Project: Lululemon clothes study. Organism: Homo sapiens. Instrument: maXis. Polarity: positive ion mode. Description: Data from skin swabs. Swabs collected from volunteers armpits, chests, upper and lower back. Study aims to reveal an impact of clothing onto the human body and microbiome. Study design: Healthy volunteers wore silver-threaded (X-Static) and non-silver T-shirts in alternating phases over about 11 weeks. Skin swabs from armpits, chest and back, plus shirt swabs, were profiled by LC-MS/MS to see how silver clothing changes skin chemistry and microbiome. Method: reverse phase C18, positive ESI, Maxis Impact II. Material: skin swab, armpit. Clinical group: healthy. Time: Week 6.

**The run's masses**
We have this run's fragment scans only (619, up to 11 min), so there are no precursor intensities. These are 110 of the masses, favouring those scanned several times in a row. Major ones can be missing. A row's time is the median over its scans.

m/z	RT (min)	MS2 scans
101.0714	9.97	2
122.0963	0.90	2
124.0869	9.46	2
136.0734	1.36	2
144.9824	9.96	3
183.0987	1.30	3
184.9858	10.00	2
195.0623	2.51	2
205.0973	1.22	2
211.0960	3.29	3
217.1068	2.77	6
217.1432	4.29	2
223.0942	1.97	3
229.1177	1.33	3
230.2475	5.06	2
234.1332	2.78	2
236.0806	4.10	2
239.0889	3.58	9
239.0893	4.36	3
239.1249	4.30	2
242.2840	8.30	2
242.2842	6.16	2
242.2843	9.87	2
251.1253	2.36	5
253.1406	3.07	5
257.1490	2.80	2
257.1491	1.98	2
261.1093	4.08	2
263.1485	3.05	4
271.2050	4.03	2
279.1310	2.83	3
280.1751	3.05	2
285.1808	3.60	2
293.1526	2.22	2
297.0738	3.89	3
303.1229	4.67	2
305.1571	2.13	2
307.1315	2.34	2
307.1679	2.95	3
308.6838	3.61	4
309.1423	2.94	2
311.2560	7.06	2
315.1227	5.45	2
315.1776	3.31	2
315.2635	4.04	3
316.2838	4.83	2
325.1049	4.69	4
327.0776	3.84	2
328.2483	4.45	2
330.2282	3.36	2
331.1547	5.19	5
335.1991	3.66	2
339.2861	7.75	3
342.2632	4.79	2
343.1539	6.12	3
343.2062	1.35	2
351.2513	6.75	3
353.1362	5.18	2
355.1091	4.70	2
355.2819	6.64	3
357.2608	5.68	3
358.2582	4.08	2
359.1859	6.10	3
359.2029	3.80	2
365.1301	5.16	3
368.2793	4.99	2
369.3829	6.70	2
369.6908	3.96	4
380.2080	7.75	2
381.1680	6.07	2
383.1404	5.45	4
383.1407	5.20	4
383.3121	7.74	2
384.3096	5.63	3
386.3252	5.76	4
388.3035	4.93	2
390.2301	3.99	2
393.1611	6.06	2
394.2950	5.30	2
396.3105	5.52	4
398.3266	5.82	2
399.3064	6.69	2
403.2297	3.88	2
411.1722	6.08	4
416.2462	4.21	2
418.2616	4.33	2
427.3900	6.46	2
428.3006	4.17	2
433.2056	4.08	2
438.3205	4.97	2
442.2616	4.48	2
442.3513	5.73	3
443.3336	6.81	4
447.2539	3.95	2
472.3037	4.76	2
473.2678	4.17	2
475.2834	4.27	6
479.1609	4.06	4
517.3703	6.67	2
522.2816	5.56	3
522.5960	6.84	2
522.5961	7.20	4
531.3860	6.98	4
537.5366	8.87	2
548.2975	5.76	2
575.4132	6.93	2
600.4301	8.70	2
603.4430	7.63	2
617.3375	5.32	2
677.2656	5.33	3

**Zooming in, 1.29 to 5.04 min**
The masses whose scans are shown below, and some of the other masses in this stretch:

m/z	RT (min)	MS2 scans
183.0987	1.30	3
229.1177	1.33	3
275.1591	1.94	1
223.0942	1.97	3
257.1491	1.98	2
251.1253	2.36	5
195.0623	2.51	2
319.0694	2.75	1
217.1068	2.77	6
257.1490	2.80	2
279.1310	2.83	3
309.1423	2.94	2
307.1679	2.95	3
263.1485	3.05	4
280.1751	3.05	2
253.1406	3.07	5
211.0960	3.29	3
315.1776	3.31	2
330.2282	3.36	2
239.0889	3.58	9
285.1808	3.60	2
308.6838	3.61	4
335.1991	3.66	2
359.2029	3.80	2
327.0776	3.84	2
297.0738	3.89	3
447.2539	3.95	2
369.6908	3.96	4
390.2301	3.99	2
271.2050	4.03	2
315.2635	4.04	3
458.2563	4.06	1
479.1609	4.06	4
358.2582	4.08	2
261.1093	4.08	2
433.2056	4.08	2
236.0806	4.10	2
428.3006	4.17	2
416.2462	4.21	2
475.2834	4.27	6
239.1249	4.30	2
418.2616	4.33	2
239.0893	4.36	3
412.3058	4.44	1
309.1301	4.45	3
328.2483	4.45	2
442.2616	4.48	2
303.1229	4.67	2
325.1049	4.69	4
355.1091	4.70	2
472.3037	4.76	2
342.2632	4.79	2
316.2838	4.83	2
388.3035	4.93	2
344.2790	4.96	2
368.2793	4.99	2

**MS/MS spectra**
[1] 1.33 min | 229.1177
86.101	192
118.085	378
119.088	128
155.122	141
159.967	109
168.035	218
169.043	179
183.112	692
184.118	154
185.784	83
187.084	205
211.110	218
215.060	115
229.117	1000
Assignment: Likely formula C10H16N2O4 ([M+H]+, ion C10H17N2O4+). Estimated probability 0.90. Likely class: Carboxylic acids and derivatives.
Candidates for C10H16N2O4 [M+H]+, with the chance of each:
  Pyroglutamylvaline, CC(C)C(NC(=O)C1CCC(=O)N1)C(=O)O (0.39)
  2-[(5-oxopyrrolidine-2-carbonyl)amino]pentanoic acid, CCCC(NC(=O)C1CCC(=O)N1)C(=O)O (0.04)
  something else (0.57)
Peak formulas, by exact mass:
  118.085 C5H12NO2+
  183.112 C9H15N2O2+ (loss of CH2O2)
  211.110 C10H15N2O3+ (loss of H2O)
  229.117 C10H17N2O4+ (precursor)

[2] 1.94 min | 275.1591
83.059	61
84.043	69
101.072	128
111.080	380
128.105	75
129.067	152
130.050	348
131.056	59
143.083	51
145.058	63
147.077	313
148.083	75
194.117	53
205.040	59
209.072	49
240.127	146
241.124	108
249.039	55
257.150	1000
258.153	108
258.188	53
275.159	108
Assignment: Tentatively N(2)-(3-hydroxy-3-methylhexanoyl)-glutamine, CCCC(C)(O)CC(=O)NC(CCC(N)=O)C(=O)O (C12H22N2O5, [M+H]+). Estimated probability 0.59. Likely class: Carboxylic acids and derivatives.
Candidates for C12H22N2O5 [M+H]+, with the chance of each:
  N(2)-(3-hydroxy-3-methylhexanoyl)-glutamine, CCCC(C)(O)CC(=O)NC(CCC(N)=O)C(=O)O (0.59)
  something else (0.41)
Peak formulas, by exact mass:
  83.059 C4H7N2+
  84.043 C4H6NO+
  101.072 C4H9N2O+
  111.080 C7H11O+
  129.067 C5H9N2O2+
  130.050 C5H8NO3+
  143.083 C6H11N2O2+
  147.077 C5H11N2O3+
  194.117 C11H16NO2+
  257.150 C12H21N2O4+ (loss of H2O)
  275.159 C12H23N2O5+ (precursor)

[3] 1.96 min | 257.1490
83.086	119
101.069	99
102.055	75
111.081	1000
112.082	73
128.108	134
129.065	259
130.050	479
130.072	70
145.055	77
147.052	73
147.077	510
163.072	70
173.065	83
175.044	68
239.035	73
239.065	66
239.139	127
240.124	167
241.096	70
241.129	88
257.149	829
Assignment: Elutes with scan 2, and the two masses fit one molecule, C12H22N2O5, as [M+H]+ there and [M+H-H2O]+ here. So this ion is probably C12H21N2O4+.
Peak formulas, by exact mass:
  83.086 C6H11+
  102.055 C4H8NO2+
  111.081 C7H11O+
  128.108 C7H14NO+
  129.065 C5H9N2O2+
  130.050 C5H8NO3+
  147.077 C5H11N2O3+
  163.072 C5H11N2O4+ (loss of C7H10)
  239.139 C12H19N2O3+ (loss of H2O)
  240.124 C12H18NO4+ (loss of NH3)
  257.149 C12H21N2O4+ (precursor)

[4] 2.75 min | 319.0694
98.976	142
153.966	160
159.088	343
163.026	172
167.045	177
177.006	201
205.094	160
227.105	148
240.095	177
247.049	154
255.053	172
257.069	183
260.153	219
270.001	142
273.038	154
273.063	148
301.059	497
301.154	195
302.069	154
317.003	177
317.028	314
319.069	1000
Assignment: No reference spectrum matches. No confident formula. Mass differences fit H2O to 301.059, CH2O2 to 273.063, CH2O2 + H2O to 255.053.

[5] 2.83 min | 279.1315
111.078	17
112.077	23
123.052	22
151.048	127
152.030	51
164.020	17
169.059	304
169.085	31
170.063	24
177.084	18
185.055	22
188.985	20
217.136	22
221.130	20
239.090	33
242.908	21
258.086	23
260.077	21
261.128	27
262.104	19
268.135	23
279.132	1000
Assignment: Likely formula C12H20N2O4 ([M+Na]+, ion C12H20N2NaO4+). Estimated probability 0.92. Likely class: Carboxylic acids and derivatives. Another ion of the same compound would help confirm this.
Peak formulas, by exact mass:
  111.078 C5H12NaO+
  112.077 C6H10NO+
  123.052 C4H8N2NaO+
  152.030 C5H7NNaO3+
  221.130 C12H17N2O2+
  262.104 C12H17NNaO4+ (loss of NH3)
  279.132 C12H20N2NaO4+ (precursor)

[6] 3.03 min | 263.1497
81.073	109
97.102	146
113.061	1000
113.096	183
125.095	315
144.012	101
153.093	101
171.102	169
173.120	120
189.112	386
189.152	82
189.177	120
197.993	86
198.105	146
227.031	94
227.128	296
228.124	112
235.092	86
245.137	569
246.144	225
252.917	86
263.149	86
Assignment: Likely formula C12H22O6 ([M+H]+, ion C12H23O6+). Estimated probability 0.93.
Peak formulas, by exact mass:
  97.102 C7H13+
  113.061 C6H9O2+
  113.096 C7H13O+
  125.095 C8H13O+
  171.102 C9H15O3+ (loss of C3H8O3)
  189.112 C9H17O4+ (loss of C3H6O2)
  227.128 C12H19O4+ (loss of 2 H2O)
  245.137 C12H21O5+ (loss of H2O)
  263.149 C12H23O6+ (precursor)

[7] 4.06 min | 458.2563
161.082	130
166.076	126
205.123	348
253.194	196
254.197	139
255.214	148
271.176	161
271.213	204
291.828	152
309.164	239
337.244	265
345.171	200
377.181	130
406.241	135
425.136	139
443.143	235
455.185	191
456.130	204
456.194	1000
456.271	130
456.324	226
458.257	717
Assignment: Tentative composition C23H40NO6S+. Another ion of the same compound would help confirm this.

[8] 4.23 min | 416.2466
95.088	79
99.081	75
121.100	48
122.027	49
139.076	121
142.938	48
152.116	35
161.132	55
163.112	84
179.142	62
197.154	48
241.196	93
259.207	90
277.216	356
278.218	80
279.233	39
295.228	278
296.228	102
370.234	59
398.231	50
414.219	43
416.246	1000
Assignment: Likely formula C21H37NO5S ([M+H]+, ion C21H38NO5S+). Estimated probability 0.91. Likely class: Fatty Acyls.
Peak formulas, by exact mass:
  99.081 C6H11O+
  121.100 C9H13+
  122.027 C3H8NO2S+
  139.076 C8H11O2+
  161.132 C12H17+
  163.112 C11H15O+
  179.142 C12H19O+
  197.154 C12H21O2+
  241.196 C18H25+
  279.233 C18H31O2+
  295.228 C18H31O3+
  416.246 C21H38NO5S+ (precursor)

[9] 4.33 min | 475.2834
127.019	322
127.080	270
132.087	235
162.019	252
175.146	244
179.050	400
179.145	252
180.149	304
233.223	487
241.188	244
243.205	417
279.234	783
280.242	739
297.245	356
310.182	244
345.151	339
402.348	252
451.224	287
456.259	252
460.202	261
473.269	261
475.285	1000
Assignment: Tentative composition C23H43N2O6S+. This scan alone may not settle the call. Estimated probability 0.77.
Peak formulas, by exact mass:
  175.146 C8H19N2O2+
  233.223 C12H29N2O2+
  243.205 C13H27N2O2+
  279.234 C18H31O2+
  345.151 C15H25N2O5S+
  475.285 C23H43N2O6S+ (precursor)

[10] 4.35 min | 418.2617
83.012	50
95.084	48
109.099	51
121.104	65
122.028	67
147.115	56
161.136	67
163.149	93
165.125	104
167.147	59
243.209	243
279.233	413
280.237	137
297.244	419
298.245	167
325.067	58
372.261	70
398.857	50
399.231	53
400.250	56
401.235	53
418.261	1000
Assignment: Tentative composition C21H40NO5S+. Estimated probability 0.84.
Peak formulas, by exact mass:
  83.012 C4H3O2+
  95.084 C7H11+
  122.028 C3H8NO2S+
  147.115 C11H15+
  161.136 C9H21S+
  163.149 C12H19+
  243.209 C18H27+
  279.233 C18H31O2+
  297.244 C18H33O3+
  372.261 C20H38NO3S+ (loss of CH2O2)
  400.250 C21H38NO4S+ (loss of H2O)
  401.235 C21H37O5S+ (loss of NH3)
  418.261 C21H40NO5S+ (precursor)

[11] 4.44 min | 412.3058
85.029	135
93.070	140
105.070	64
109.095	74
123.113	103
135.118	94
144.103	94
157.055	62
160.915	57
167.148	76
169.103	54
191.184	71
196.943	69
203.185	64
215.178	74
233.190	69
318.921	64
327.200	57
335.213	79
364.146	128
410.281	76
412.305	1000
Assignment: Fragments are those of a acylcarnitine. Mass fits CAR 16:2;O, C23H41NO5, as [M+H]+.
Peak formulas, by exact mass:
  85.029 C4H5O2+
  93.070 C7H9+
  105.070 C8H9+
  135.118 C10H15+
  144.103 C7H14NO2+
  169.103 C13H13+
  215.178 C16H23+
  233.190 C16H25O+
  412.305 C23H42NO5+ (precursor)

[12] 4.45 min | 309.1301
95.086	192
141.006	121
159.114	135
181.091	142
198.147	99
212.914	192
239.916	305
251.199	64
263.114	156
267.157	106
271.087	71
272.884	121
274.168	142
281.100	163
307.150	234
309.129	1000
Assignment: Tentative composition C14H22NaO6+. Another ion of the same compound would help confirm this.

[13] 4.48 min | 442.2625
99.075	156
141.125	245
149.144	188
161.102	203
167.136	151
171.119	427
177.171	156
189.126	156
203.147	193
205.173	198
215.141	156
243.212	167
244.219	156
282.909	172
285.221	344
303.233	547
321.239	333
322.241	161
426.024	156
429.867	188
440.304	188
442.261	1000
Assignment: Likely formula C23H39NO5S ([M+H]+, ion C23H40NO5S+). This scan alone may not settle the call. Estimated probability 0.79.
Peak formulas, by exact mass:
  189.126 C13H17O+
  203.147 C11H23OS+
  215.141 C15H19O+
  285.221 C20H29O+
  442.261 C23H40NO5S+ (precursor)

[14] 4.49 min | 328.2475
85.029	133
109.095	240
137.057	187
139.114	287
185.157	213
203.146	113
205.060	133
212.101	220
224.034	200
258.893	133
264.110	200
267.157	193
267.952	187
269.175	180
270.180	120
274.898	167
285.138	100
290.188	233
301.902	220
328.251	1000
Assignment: Tentative composition C18H34NO4+. This scan alone may not settle the call. Much of the strong signal is not assigned to this ion.

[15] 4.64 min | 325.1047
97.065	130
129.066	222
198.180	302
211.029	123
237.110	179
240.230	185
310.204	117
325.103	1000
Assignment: Tentative composition C14H22KO6+. Another ion of the same compound would help confirm this.

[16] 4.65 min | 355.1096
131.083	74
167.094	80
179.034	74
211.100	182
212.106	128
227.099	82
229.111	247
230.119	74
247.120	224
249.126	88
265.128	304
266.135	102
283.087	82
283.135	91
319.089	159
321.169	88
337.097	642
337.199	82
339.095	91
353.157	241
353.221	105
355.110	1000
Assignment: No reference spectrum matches. No confident formula. Mass differences fit H2O to 337.097, 2 H2O to 319.089.

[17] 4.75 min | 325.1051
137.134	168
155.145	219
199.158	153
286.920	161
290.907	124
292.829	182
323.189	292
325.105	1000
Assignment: Tentative composition C14H22KO6+. Another ion of the same compound would help confirm this.

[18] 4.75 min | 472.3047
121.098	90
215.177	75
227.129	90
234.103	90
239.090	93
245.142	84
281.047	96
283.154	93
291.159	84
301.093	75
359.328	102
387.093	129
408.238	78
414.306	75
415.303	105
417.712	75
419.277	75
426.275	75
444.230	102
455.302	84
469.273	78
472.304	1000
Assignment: Tentative composition C26H43NNaO5+. This scan alone may not settle the call.

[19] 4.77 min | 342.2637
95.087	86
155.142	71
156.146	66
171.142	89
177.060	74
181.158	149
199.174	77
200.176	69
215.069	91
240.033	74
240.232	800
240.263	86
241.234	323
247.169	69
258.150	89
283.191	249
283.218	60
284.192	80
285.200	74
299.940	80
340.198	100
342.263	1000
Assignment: Tentative composition C19H36NO4+. Estimated probability 0.58. Likely class: Fatty Acyls.
Peak formulas, by exact mass:
  95.087 C7H11+
  155.142 C10H19O+
  181.158 C12H21O+
  240.232 C15H30NO+
  247.169 C16H23O2+
  283.191 C16H27O4+ (loss of C3H9N)
  342.263 C19H36NO4+ (precursor)

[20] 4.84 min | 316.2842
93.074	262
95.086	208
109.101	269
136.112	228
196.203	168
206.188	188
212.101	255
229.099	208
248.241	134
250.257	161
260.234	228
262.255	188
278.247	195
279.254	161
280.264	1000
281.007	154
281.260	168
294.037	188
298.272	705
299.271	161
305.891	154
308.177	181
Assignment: Ion formula C18H38NO3+; adduct and structure open.

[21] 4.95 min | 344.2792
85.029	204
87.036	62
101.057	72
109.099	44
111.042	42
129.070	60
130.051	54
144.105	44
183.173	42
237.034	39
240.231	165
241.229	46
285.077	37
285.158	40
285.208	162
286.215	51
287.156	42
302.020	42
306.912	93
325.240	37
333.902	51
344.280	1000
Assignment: Ion formula C19H38NO4+; adduct and structure open.

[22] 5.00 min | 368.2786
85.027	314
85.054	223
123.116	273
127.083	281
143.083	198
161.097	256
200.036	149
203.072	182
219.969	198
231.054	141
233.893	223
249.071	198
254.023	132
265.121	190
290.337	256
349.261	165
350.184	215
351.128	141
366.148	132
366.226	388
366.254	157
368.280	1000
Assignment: Tentative composition C21H38NO4+. This scan alone may not settle the call. Much of the strong signal is not assigned to this ion.

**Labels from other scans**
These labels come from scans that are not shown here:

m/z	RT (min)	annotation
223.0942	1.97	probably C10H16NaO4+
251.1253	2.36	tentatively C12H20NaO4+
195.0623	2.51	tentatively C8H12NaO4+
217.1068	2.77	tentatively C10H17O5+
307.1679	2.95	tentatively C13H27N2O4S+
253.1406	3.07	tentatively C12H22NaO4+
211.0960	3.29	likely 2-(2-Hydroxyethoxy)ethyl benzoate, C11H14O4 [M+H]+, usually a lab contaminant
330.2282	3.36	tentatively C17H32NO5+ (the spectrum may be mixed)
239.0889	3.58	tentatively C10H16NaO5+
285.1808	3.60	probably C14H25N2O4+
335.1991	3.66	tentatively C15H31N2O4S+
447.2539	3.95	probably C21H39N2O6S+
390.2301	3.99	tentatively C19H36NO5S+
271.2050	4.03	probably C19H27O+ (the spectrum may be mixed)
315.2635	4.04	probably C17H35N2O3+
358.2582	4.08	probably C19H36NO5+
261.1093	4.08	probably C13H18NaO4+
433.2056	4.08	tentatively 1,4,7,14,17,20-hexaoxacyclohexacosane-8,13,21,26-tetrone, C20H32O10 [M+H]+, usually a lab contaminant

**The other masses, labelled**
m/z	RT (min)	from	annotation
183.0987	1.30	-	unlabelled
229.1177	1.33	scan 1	probably C10H16N2O4 [M+H]+
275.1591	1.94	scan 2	tentatively N(2)-(3-hydroxy-3-methylhexanoyl)-glutamine, C12H22N2O5 [M+H]+
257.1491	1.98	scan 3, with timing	probably [M+H-H2O]+ of the molecule that gives 275.1591 (tentatively N(2)-(3-hydroxy-3-methylhexanoyl)-glutamine)
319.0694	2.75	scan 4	unlabelled
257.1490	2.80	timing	probably [M+H]+ of the molecule that gives 279.1310 (C12H20N2O4)
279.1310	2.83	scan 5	probably C12H20N2O4 [M+Na]+
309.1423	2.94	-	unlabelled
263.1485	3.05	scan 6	probably C12H22O6 [M+H]+
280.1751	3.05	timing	probably [M+NH4]+ of the molecule that gives 263.1485 (C12H22O6)
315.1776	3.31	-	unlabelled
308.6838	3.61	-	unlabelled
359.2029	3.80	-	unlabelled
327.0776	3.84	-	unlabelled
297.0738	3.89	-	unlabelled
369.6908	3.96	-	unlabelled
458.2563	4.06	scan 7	tentatively C23H40NO6S+
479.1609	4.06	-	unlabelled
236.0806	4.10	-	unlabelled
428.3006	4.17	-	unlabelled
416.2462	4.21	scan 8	probably C21H37NO5S [M+H]+
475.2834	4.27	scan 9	tentatively C23H43N2O6S+
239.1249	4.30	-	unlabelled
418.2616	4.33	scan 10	tentatively C21H40NO5S+
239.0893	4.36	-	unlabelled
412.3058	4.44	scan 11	CAR 16:2;O, C23H41NO5 [M+H]+
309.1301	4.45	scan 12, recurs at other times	tentatively C14H22NaO6+ (perhaps background, or a peak's tail)
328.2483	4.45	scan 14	tentatively C18H34NO4+ (the spectrum may be mixed)
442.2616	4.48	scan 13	probably C23H39NO5S [M+H]+
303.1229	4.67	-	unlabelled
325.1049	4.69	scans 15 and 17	tentatively C14H22KO6+
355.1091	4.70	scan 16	unlabelled
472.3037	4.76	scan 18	tentatively C26H43NNaO5+
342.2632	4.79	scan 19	tentatively C19H36NO4+
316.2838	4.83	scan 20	probably C18H38NO3+
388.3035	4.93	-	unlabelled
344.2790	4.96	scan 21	probably C19H38NO4+
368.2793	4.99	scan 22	tentatively C21H38NO4+ (the spectrum may be mixed)

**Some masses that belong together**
- At 1.94 min, 2 masses probably come from one molecule, tentatively N(2)-(3-hydroxy-3-methylhexanoyl)-glutamine (C12H22N2O5): 275.1591 [M+H]+ and 257.1491 [M+H-H2O]+.
- At 2.83 min, 2 masses probably come from one molecule, C12H20N2O4: 279.1310 [M+Na]+ and 257.1490 [M+H]+.
- At 3.05 min, 2 masses probably come from one molecule, C12H22O6: 263.1485 [M+H]+ and 280.1751 [M+NH4]+.